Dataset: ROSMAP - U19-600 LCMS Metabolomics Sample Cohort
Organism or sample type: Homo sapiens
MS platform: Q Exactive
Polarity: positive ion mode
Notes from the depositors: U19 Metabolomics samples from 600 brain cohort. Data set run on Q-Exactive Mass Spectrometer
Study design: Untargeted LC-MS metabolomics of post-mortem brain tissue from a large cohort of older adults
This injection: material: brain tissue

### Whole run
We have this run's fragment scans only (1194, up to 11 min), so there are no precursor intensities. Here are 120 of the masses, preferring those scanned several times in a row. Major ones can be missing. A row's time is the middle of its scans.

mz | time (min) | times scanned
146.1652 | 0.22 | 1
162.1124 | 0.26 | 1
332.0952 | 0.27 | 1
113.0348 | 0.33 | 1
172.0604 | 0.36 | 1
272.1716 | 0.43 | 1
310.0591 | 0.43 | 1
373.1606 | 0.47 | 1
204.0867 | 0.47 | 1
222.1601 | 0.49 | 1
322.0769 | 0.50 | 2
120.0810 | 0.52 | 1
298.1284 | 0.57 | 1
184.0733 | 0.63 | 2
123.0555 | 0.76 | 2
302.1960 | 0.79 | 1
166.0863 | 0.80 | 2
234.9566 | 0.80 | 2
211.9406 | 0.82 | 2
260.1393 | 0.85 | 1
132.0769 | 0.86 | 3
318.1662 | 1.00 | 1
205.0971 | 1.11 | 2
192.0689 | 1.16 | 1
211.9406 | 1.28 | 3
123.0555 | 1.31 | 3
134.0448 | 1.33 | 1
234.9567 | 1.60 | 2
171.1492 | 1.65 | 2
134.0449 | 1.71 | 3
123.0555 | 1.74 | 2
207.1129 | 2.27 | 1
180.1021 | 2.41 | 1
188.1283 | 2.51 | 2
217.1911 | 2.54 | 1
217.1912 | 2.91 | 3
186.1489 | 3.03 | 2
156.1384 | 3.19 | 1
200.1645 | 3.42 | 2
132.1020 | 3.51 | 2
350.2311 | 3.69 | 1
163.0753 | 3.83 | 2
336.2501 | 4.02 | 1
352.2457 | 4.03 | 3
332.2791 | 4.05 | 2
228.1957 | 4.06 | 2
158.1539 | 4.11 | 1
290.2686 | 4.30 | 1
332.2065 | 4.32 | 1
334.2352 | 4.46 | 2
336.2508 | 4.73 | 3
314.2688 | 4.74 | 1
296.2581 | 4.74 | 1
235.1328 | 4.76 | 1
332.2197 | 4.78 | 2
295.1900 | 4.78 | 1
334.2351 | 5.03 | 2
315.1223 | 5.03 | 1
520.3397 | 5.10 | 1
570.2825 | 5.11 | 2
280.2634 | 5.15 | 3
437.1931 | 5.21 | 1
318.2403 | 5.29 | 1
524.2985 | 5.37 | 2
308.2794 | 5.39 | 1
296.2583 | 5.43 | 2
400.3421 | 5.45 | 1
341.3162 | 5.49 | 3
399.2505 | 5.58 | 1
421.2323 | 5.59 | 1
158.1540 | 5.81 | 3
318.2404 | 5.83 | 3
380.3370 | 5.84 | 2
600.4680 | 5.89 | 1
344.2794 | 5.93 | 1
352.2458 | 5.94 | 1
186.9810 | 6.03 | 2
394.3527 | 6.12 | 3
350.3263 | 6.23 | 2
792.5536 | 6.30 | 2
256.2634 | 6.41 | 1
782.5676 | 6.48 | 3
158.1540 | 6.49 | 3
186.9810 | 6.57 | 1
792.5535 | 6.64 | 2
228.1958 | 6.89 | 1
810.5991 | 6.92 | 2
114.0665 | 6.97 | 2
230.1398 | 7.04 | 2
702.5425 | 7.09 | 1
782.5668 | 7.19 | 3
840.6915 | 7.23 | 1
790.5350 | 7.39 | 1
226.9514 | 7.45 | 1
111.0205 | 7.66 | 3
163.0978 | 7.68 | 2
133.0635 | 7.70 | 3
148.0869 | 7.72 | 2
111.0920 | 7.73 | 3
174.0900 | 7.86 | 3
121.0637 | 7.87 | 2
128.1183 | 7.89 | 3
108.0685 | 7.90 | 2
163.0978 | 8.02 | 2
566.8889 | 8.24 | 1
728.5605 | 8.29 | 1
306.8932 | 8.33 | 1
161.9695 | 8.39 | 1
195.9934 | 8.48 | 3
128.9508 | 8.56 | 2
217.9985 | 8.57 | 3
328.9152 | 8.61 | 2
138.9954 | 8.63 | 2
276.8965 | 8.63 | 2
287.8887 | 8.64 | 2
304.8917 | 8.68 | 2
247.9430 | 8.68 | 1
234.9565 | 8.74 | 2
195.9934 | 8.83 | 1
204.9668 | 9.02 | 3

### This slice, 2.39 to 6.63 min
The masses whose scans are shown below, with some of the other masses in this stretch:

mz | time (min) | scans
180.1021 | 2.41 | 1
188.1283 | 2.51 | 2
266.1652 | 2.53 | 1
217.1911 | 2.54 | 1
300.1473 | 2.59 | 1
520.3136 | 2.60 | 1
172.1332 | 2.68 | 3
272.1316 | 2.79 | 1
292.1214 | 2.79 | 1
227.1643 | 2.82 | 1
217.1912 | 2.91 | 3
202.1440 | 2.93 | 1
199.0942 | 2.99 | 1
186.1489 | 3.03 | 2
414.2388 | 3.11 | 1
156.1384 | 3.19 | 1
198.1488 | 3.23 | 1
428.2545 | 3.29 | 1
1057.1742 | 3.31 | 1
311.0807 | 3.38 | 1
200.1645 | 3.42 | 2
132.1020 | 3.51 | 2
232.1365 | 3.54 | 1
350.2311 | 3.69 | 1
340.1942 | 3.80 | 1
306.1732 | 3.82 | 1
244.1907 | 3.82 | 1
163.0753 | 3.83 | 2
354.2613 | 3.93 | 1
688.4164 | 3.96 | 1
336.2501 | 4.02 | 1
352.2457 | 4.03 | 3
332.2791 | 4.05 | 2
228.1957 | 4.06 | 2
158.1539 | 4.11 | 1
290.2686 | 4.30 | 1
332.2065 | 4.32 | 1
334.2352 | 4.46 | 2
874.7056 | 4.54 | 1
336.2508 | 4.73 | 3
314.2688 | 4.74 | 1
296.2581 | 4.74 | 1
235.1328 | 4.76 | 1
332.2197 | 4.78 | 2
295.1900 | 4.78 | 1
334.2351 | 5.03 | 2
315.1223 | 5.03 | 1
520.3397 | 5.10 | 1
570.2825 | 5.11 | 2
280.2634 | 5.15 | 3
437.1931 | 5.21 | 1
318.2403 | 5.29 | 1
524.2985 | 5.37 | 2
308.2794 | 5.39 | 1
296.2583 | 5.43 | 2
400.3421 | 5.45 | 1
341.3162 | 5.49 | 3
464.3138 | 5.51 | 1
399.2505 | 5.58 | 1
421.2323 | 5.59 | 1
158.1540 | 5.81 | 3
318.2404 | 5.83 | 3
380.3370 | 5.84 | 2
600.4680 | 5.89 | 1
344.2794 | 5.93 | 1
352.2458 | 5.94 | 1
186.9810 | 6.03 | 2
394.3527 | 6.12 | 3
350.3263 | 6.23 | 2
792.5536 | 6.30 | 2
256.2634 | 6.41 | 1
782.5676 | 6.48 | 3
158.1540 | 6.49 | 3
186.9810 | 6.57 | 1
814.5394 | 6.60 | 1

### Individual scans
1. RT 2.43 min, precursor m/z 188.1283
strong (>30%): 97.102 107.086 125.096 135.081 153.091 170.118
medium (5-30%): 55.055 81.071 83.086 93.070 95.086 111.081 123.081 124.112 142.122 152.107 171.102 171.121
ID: Composition C9H18NO3+; not identified further. Confidence 1.00.
Assigned peaks:
- 55.055 C4H7+
- 81.071 C6H9+
- 83.086 C6H11+
- 93.070 C7H9+
- 95.086 C7H11+
- 97.102 C7H13+
- 107.086 C8H11+
- 111.081 C7H11O+
- 123.081 C8H11O+
- 125.096 C8H13O+
- 135.081 C9H11O+
- 152.107 C9H14NO+
- 153.091 C9H13O2+
- 170.118 C9H16NO2+
- 171.102 C9H15O3+

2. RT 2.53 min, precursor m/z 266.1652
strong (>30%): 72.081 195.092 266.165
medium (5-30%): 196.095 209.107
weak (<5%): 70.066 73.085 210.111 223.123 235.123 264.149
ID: Neutral formula C17H19N3 ([M+H]+); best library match Mirtazapine, SMILES C1CN2c3ncccc3Cc3ccccc3C2CN1C. Compound class: Organoheterocyclic compounds > Piperazinoazepines.
Assigned peaks:
- 70.066 C4H8N+
- 72.081 C4H10N+
- 195.092 C13H11N2+
- 209.107 C14H13N2+
- 223.123 C15H15N2+
- 235.123 C16H15N2+
- 266.165 C17H20N3+ (precursor)

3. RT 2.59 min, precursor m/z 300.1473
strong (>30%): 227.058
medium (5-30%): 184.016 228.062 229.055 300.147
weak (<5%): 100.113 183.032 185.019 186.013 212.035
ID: Neutral formula C14H22ClN3O2 ([M+H]+); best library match Metoclopramide, SMILES CCN(CC)CCNC(=O)c1cc(Cl)c(N)cc1OC. No standard was run, so an isomer is possible. Compound class: Benzenoids / Benzene and substituted derivatives.
Assigned peaks:
- 183.032 C8H8ClN2O+
- 184.016 C8H7ClNO2+ (piece *C(=O)c1cc(Cl)c(N)cc1OC)
- 227.058 C10H12ClN2O2+ (piece *CCNC(=O)c1cc(Cl)c(N)cc1OC)
- 300.147 C14H23ClN3O2+ (precursor)

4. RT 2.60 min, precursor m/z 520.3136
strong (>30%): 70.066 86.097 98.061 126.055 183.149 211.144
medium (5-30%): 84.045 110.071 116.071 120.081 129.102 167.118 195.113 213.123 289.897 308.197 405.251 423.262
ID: Ion C26H42N5O6+, likely [M+H]+ of C26H41N5O6; structure open. Confidence 0.96. Class: Polypeptides.
Assigned peaks:
- 70.066 C4H8N+
- 84.045 C4H6NO+
- 86.097 C5H12N+
- 98.061 C5H8NO+
- 110.071 C5H8N3+
- 116.071 C5H10NO2+
- 120.081 C8H10N+
- 126.055 C6H8NO2+
- 129.102 C6H13N2O+
- 167.118 C9H15N2O+
- 183.149 C10H19N2O+
- 195.113 C10H15N2O2+
- 211.144 C11H19N2O2+
- 213.123 C10H17N2O3+
- 308.197 C16H26N3O3+
- 405.251 C21H33N4O4+
- 423.262 C21H35N4O5+
Ranked candidates for C26H41N5O6 [M+H]+:
- CC(C)CC(NC(=O)C1CCCN1C(=O)C1CCCN1C(=O)C1CCCN1)C(=O)N1CCCC1C(=O)O (in silico) (0.11)
- other (0.89)

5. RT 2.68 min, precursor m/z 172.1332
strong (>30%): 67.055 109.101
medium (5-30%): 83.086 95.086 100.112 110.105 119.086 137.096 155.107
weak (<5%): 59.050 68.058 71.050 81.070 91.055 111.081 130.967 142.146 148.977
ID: Ion C9H18NO2+, likely [M+NH4]+ of C9H14O2; structure open. Confidence 0.95.
Assigned peaks:
- 59.050 C3H7O+
- 67.055 C5H7+
- 81.070 C6H9+
- 83.086 C6H11+
- 95.086 C7H11+
- 109.101 C8H13+
- 111.081 C7H11O+
- 119.086 C9H11+
- 137.096 C9H13O+
- 155.107 C9H15O2+

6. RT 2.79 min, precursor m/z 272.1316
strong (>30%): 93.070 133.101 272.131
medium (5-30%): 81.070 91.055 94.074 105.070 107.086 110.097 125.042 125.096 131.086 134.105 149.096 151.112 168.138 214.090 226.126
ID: Tentative composition C13H22NO3S+. Confidence 0.78.
Assigned peaks:
- 81.070 C6H9+
- 91.055 C7H7+
- 93.070 C7H9+
- 105.070 C8H9+
- 107.086 C8H11+
- 110.097 C7H12N+
- 125.042 C7H9S+
- 125.096 C8H13O+
- 131.086 C10H11+
- 133.101 C10H13+
- 149.096 C10H13O+
- 151.112 C10H15O+
- 168.138 C10H18NO+
- 214.090 C10H16NO2S+
- 226.126 C12H20NOS+
- 272.131 C13H22NO3S+ (precursor)

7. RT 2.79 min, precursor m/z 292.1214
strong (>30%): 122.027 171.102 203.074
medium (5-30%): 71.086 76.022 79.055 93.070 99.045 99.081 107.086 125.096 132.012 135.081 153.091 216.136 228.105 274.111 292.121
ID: Ion C12H22NO5S+, likely [M+H]+ of C12H21NO5S; structure open. Confidence 0.99. Class: Carboxylic acids and derivatives.
Assigned peaks:
- 71.086 C5H11+
- 76.022 C2H6NS+
- 79.055 C6H7+
- 93.070 C7H9+
- 99.045 C5H7O2+
- 99.081 C6H11O+
- 107.086 C8H11+
- 122.027 C3H8NO2S+
- 125.096 C8H13O+
- 132.012 C4H6NO2S+
- 135.081 C9H11O+
- 153.091 C9H13O2+
- 171.102 C9H15O3+
- 203.074 C9H15O3S+
- 228.105 C11H18NO2S+
- 274.111 C12H20NO4S+
- 292.121 C12H22NO5S+ (precursor)

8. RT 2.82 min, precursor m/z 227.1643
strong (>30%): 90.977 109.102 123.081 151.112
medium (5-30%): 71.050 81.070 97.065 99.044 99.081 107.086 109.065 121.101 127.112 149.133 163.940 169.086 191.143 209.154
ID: Composition C13H23O3+; not identified further. Confidence 1.00.
Assigned peaks:
- 71.050 C4H7O+
- 81.070 C6H9+
- 97.065 C6H9O+
- 99.044 C5H7O2+
- 99.081 C6H11O+
- 107.086 C8H11+
- 109.065 C7H9O+
- 109.102 C8H13+
- 121.101 C9H13+
- 123.081 C8H11O+
- 127.112 C8H15O+
- 149.133 C11H17+
- 151.112 C10H15O+
- 169.086 C9H13O3+
- 191.143 C13H19O+
- 209.154 C13H21O2+

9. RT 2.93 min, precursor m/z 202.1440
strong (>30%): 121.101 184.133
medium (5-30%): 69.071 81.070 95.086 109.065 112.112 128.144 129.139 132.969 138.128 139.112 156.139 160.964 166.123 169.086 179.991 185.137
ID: Composition C10H20NO3+; not identified further. Confidence 0.95.
Assigned peaks:
- 69.071 C5H9+
- 81.070 C6H9+
- 95.086 C7H11+
- 109.065 C7H9O+
- 112.112 C7H14N+
- 121.101 C9H13+
- 128.144 C8H18N+
- 138.128 C9H16N+
- 139.112 C9H15O+
- 156.139 C9H18NO+
- 166.123 C10H16NO+
- 184.133 C10H18NO2+

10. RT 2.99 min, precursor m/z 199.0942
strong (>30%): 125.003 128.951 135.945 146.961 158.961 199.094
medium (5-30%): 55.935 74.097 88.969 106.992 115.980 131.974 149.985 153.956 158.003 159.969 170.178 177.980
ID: Composition C8H16NaO4+; not identified further. Another ion of the same compound would help confirm this. Some main peaks are unassigned, so the spectrum may be mixed.

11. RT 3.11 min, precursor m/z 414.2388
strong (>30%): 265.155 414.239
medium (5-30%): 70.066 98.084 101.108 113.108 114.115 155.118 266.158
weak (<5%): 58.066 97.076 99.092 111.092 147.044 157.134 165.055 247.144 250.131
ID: [M+H]+ of C23H31N3O4: Cc1cccc(C)c1NC(=O)CN1CCN(CC(O)COc2ccccc2O)CC1, or an isomer much like it. Confidence 0.94. Class: Phenol ethers.
Assigned peaks:
- 58.066 C3H8N+
- 70.066 C4H8N+
- 97.076 C5H9N2+
- 101.108 C5H13N2+
- 111.092 C6H11N2+
- 113.108 C6H13N2+
- 147.044 C9H7O2+
- 155.118 C8H15N2O+
- 157.134 C8H17N2O+
- 165.055 C9H9O3+
- 265.155 C14H21N2O3+
- 414.239 C23H32N3O4+ (precursor)

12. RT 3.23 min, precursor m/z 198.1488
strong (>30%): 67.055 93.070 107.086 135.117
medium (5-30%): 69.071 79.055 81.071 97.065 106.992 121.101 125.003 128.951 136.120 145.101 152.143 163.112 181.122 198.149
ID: Tentative composition C11H20NO2+. Confidence 0.88.
Assigned peaks:
- 67.055 C5H7+
- 69.071 C5H9+
- 79.055 C6H7+
- 81.071 C6H9+
- 93.070 C7H9+
- 97.065 C6H9O+
- 107.086 C8H11+
- 121.101 C9H13+
- 135.117 C10H15+
- 145.101 C11H13+
- 152.143 C10H18N+
- 163.112 C11H15O+
- 181.122 C11H17O2+
- 198.149 C11H20NO2+ (precursor)

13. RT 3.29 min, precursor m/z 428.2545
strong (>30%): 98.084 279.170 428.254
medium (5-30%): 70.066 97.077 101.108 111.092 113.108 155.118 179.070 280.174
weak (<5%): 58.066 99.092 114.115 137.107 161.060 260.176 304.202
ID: [M+H]+ of Ranolazine (C24H33N3O4); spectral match. Cc1cccc(C)c1NC(=O)CN1CCN(CC(O)COc2ccccc2OC)CC1 Regioisomers cannot be ruled out by MS2. Class: Benzenoids / Phenol ethers.
Assigned peaks:
- 58.066 C3H8N+
- 70.066 C4H8N+
- 97.077 C5H9N2+
- 99.092 C5H11N2+
- 101.108 C5H13N2+
- 111.092 C6H11N2+
- 113.108 C6H13N2+
- 137.107 C8H13N2+
- 155.118 C8H15N2O+
- 161.060 C10H9O2+
- 179.070 C10H11O3+
- 260.176 C15H22N3O+ (piece *CN1CCN(CC(=O)Nc2c(C)cccc2C)CC1)
- 279.170 C15H23N2O3+ (piece *CN1CCN(CC(O)COc2ccccc2OC)CC1)
- 304.202 C17H26N3O2+ (piece *CC(O)CN1CCN(CC(=O)Nc2c(C)cccc2C)CC1)
- 428.254 C24H34N3O4+ (precursor)

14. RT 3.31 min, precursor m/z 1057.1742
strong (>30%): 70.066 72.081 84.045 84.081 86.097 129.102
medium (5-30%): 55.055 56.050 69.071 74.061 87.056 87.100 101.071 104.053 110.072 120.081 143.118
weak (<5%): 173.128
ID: Low-mass fragments fit 143.118 C7H15N2O+, 129.102 C6H13N2O+, 120.081 C8H10N+, 110.072 C5H8N3+, 101.071 C4H9N2O+, 87.056 C3H7N2O+, 86.097 C5H12N+, 84.081 C5H10N+, 84.045 C4H6NO+. No confident formula. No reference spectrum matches.

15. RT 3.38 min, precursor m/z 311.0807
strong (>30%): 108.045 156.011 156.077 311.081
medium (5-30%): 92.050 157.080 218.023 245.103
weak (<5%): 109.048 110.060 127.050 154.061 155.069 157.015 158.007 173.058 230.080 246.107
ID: [M+H]+ of Sulfadimethoxine (C12H14N4O4S); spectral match. c1(OC)nc(NS(=O)(=O)c2ccc(N)cc2)cc(OC)n1 Could also be Sulfadoxine (COc1ncnc(NS(=O)(=O)c2ccc(N)cc2)c1OC). (Benzenoids > Benzene and substituted derivatives).
Assigned peaks:
- 92.050 C6H6N+
- 108.045 C6H6NO+
- 110.060 C6H8NO+
- 127.050 C5H7N2O2+
- 154.061 C6H8N3O2+
- 156.011 C6H6NO2S+
- 156.077 C6H10N3O2+
- 218.023 C6H8N3O4S+
- 245.103 C12H13N4O2+
- 311.081 C12H15N4O4S+ (precursor)

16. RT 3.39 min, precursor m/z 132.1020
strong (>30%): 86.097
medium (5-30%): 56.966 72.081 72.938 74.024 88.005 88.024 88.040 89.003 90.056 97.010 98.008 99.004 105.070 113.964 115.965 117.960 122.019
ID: Ion C6H14NO2+, likely [M+H]+ of C6H13NO2; structure open. Confidence 0.96. Class: Carboxylic acids and derivatives.
Assigned peaks:
- 72.081 C4H10N+
- 74.024 C2H4NO2+
- 86.097 C5H12N+
- 88.040 C3H6NO2+
- 90.056 C3H8NO2+
Ranked candidates for C6H13NO2 [M+H]+:
- Isoleucine, CCC(C)C(N)C(=O)O (0.07)
- Leucine, CC(C)CC(N)C(=O)O (0.05)
- other (0.88)

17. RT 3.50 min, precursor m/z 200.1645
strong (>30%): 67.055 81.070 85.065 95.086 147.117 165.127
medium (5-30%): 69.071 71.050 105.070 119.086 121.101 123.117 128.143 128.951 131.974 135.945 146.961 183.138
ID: Composition C11H22NO2+; not identified further. Confidence 0.96.
Assigned peaks:
- 67.055 C5H7+
- 69.071 C5H9+
- 71.050 C4H7O+
- 81.070 C6H9+
- 85.065 C5H9O+
- 95.086 C7H11+
- 105.070 C8H9+
- 119.086 C9H11+
- 121.101 C9H13+
- 123.117 C9H15+
- 147.117 C11H15+
- 165.127 C11H17O+
- 183.138 C11H19O2+

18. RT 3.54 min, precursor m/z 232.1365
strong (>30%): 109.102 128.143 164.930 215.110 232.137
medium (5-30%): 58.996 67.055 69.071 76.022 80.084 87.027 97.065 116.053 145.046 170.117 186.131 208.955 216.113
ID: Ion C11H22NO2S+, likely [M+H]+ of C11H21NO2S; structure open. This spectrum alone may not be enough to confirm it. Confidence 0.70.
Assigned peaks:
- 58.996 C2H3S+
- 67.055 C5H7+
- 69.071 C5H9+
- 76.022 C2H6NS+
- 87.027 C4H7S+
- 97.065 C6H9O+
- 109.102 C8H13+
- 116.053 C5H10NS+
- 128.143 C8H18N+
- 186.131 C10H20NS+
- 215.110 C11H19O2S+
- 232.137 C11H22NO2S+ (precursor)
Ranked candidates for C11H21NO2S [M+H]+:
- 2-heptyl-1,3-thiazolidine-4-carboxylic acid, CCCCCCCC1NC(C(=O)O)CS1 (0.37)
- 2-heptan-3-yl-1,3-thiazolidine-4-carboxylic acid, CCCCC(CC)C1NC(C(=O)O)CS1 (0.04)
- other (0.59)

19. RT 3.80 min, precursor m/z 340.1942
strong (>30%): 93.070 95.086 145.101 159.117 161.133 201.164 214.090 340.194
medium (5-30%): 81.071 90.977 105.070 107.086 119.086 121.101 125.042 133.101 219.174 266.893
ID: Composition C18H30NO3S+; not identified further. Confidence 0.99.
Assigned peaks:
- 81.071 C6H9+
- 93.070 C7H9+
- 95.086 C7H11+
- 105.070 C8H9+
- 107.086 C8H11+
- 119.086 C9H11+
- 121.101 C9H13+
- 125.042 C7H9S+
- 133.101 C10H13+
- 145.101 C11H13+
- 159.117 C12H15+
- 161.133 C12H17+
- 201.164 C15H21+
- 214.090 C10H16NO2S+
- 219.174 C15H23O+
- 340.194 C18H30NO3S+ (precursor)

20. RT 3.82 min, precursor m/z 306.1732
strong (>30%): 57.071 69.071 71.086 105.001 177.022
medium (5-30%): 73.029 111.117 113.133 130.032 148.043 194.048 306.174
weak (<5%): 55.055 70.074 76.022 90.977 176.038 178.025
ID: Ion C14H28NO4S+, likely [M+H]+ of C14H27NO4S; structure open. Confidence 0.99. Class: Carboxylic acids and derivatives.
Assigned peaks:
- 55.055 C4H7+
- 57.071 C4H9+
- 69.071 C5H9+
- 71.086 C5H11+
- 73.029 C3H5O2+
- 76.022 C2H6NS+
- 105.001 C3H5O2S+
- 111.117 C8H15+
- 113.133 C8H17+
- 130.032 C5H8NOS+
- 148.043 C5H10NO2S+
- 177.022 C6H9O4S+
- 194.048 C6H12NO4S+
- 306.174 C14H28NO4S+ (precursor)
Ranked candidates for C14H27NO4S [M+H]+:
- CCCCC(CC)COC(=O)CCSCC(N)C(=O)O (in silico) (0.18)
- CC(C)CCCCCOC(=O)CCSCC(N)C(=O)O (in silico) (0.03)
- CCCCCCCCOC(=O)CCSCC(N)C(=O)O (in silico) (0.03)
- other (0.76)

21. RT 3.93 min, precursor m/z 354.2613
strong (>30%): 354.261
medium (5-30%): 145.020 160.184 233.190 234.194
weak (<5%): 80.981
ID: Composition C18H37NNaO4+; not identified further. Another ion of the same compound would help confirm this. Confidence 0.98.
Assigned peaks:
- 233.190 C16H25O+
- 354.261 C18H37NNaO4+ (precursor)

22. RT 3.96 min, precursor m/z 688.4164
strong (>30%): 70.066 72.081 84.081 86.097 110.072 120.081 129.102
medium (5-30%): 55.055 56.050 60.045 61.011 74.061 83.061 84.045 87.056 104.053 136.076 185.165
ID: Low-mass fragments fit 136.076 C8H10NO+, 129.102 C6H13N2O+, 120.081 C8H10N+, 110.072 C5H8N3+, 87.056 C3H7N2O+, 86.097 C5H12N+, 84.081 C5H10N+, 84.045 C4H6NO+, 83.061 C4H7N2+, 74.061 C3H8NO+, 72.081 C4H10N+. No confident formula. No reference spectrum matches.

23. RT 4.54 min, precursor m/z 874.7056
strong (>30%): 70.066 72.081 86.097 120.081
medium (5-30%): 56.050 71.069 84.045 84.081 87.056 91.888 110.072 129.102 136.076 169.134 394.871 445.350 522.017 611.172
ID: Low-mass fragments fit 169.134 C9H17N2O+, 136.076 C8H10NO+, 129.102 C6H13N2O+, 120.081 C8H10N+, 110.072 C5H8N3+, 87.056 C3H7N2O+, 86.097 C5H12N+, 84.081 C5H10N+, 84.045 C4H6NO+. No confident formula. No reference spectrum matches.

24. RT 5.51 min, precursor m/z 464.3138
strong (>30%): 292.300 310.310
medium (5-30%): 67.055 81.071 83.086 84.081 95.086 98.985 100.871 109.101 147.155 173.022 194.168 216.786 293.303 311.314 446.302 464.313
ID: Lipid LPE O-18:2 (C23H46NO6P, [M+H]+); chains and positions are not fixed. Confidence 0.95.
Assigned peaks:
- 67.055 C5H7+
- 81.071 C6H9+
- 83.086 C6H11+
- 84.081 C5H10N+
- 95.086 C7H11+
- 98.985 H4O4P+
- 109.101 C8H13+
- 173.022 C3H10O6P+
- 292.300 C20H38N+
- 310.310 C20H40NO+
- 464.313 C23H47NO6P+ (precursor)

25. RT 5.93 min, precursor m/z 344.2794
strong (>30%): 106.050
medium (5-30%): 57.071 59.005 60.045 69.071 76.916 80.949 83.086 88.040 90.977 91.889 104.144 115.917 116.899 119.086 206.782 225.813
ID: Composition C19H38NO4+; not identified further. Confidence 0.99. Class: Carboxylic acids and derivatives.
Assigned peaks:
- 57.071 C4H9+
- 60.045 C2H6NO+
- 69.071 C5H9+
- 83.086 C6H11+
- 88.040 C3H6NO2+
- 106.050 C3H8NO3+
- 119.086 C9H11+

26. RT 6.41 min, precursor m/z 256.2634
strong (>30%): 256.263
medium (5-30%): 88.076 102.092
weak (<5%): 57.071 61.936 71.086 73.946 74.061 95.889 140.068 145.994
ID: [M+H]+ of C16H33NO: Palmitamide, CCCCCCCCCCCCCCCC(N)=O, or an isomer much like it. Confidence 0.90. Class: Fatty Acyls.
Assigned peaks:
- 57.071 C4H9+
- 71.086 C5H11+
- 74.061 C3H8NO+
- 88.076 C4H10NO+
- 102.092 C5H12NO+
- 256.263 C16H34NO+ (precursor)

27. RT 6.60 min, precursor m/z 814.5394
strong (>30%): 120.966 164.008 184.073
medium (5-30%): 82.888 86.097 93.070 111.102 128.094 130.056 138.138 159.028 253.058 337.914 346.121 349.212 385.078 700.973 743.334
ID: Formula only (level 4): ion C47H77NO8P+; adduct uncertain.
Assigned peaks:
- 86.097 C5H12N+
- 93.070 C7H9+
- 184.073 C5H15NO4P+
- 346.121 C18H21NO4P+

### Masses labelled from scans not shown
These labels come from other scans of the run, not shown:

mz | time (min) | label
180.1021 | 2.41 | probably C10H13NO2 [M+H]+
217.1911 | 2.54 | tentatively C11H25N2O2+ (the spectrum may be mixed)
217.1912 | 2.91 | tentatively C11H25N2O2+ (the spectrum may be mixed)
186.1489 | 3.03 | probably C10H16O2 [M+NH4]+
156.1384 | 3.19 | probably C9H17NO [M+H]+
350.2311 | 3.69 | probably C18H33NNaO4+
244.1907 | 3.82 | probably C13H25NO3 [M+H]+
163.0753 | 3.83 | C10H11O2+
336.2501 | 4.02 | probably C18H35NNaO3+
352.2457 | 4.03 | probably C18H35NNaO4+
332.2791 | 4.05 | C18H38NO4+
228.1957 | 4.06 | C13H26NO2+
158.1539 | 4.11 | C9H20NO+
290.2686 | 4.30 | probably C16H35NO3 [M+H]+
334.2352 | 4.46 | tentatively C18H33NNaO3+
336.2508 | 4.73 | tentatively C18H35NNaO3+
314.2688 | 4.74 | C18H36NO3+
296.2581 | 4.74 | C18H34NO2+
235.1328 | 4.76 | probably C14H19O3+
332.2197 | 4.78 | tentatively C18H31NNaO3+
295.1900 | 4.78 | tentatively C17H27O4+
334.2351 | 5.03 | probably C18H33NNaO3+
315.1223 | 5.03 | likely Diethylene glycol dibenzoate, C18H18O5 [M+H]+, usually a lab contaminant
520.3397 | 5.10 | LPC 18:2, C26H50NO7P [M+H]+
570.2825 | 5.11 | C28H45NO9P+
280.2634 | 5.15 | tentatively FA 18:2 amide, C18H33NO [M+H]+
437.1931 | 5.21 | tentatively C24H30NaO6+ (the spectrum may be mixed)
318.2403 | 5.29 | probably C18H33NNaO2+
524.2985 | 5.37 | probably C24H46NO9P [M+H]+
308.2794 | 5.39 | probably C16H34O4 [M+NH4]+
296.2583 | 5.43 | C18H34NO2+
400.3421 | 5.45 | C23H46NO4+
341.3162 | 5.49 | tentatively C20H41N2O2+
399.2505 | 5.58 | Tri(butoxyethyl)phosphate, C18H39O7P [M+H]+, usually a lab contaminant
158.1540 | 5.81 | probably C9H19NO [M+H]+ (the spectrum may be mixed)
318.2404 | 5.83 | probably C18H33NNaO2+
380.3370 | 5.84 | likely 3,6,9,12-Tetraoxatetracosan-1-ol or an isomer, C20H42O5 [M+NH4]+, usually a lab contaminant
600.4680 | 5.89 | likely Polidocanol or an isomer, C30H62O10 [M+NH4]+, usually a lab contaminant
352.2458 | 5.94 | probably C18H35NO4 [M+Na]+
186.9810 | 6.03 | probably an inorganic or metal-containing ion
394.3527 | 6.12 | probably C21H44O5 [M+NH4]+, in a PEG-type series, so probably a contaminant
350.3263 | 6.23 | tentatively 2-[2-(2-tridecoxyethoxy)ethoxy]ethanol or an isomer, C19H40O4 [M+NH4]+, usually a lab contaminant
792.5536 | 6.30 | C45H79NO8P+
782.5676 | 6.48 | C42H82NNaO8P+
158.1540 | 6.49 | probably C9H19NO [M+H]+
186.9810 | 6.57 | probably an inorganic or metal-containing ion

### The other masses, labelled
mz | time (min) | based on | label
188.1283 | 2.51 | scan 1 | C9H18NO3+
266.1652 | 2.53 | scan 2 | putatively Mirtazapine, C17H19N3 [M+H]+
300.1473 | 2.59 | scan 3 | putatively Metoclopramide, C14H22ClN3O2 [M+H]+
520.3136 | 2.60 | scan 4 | probably C26H41N5O6 [M+H]+
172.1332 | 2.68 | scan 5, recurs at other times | probably C9H14O2 [M+NH4]+ (perhaps background, or a peak's tail)
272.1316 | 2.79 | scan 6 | tentatively C13H22NO3S+
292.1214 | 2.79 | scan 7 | probably C12H21NO5S [M+H]+
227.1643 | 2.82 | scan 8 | C13H23O3+
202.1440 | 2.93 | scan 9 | C10H20NO3+
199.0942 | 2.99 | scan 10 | probably C8H16NaO4+ (the spectrum may be mixed)
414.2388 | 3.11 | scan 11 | Cc1cccc(C)c1NC(=O)CN1CCN(CC(O)COc2ccccc2O)CC1 or an isomer, C23H31N3O4 [M+H]+
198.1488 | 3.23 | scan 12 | tentatively C11H20NO2+
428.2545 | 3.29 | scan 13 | putatively Ranolazine, C24H33N3O4 [M+H]+
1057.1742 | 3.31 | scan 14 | not assigned
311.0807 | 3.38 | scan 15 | putatively Sulfadimethoxine or an isomer, C12H14N4O4S [M+H]+, often an added standard
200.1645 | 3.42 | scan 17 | C11H22NO2+
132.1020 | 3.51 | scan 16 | probably C6H13NO2 [M+H]+
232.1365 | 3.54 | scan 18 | probably C11H21NO2S [M+H]+
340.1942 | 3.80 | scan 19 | C18H30NO3S+
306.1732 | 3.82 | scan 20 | probably C14H27NO4S [M+H]+
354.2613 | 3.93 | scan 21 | probably C18H37NNaO4+
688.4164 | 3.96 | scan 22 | not assigned
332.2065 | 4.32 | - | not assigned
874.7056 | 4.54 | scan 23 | not assigned
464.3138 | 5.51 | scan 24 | LPE O-18:2, C23H46NO6P [M+H]+
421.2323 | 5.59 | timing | probably [M+Na]+ of the molecule that gives 399.2505 (Tri(butoxyethyl)phosphate), usually a lab contaminant
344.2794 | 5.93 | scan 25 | C19H38NO4+
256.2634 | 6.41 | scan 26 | Palmitamide or an isomer, C16H33NO [M+H]+, usually a lab contaminant
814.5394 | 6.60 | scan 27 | C47H77NO8P+

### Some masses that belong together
- At 5.58 min, 2 masses probably come from one molecule, Tri(butoxyethyl)phosphate (C18H39O7P), usually a lab contaminant: 399.2505 [M+H]+ and 421.2323 [M+Na]+.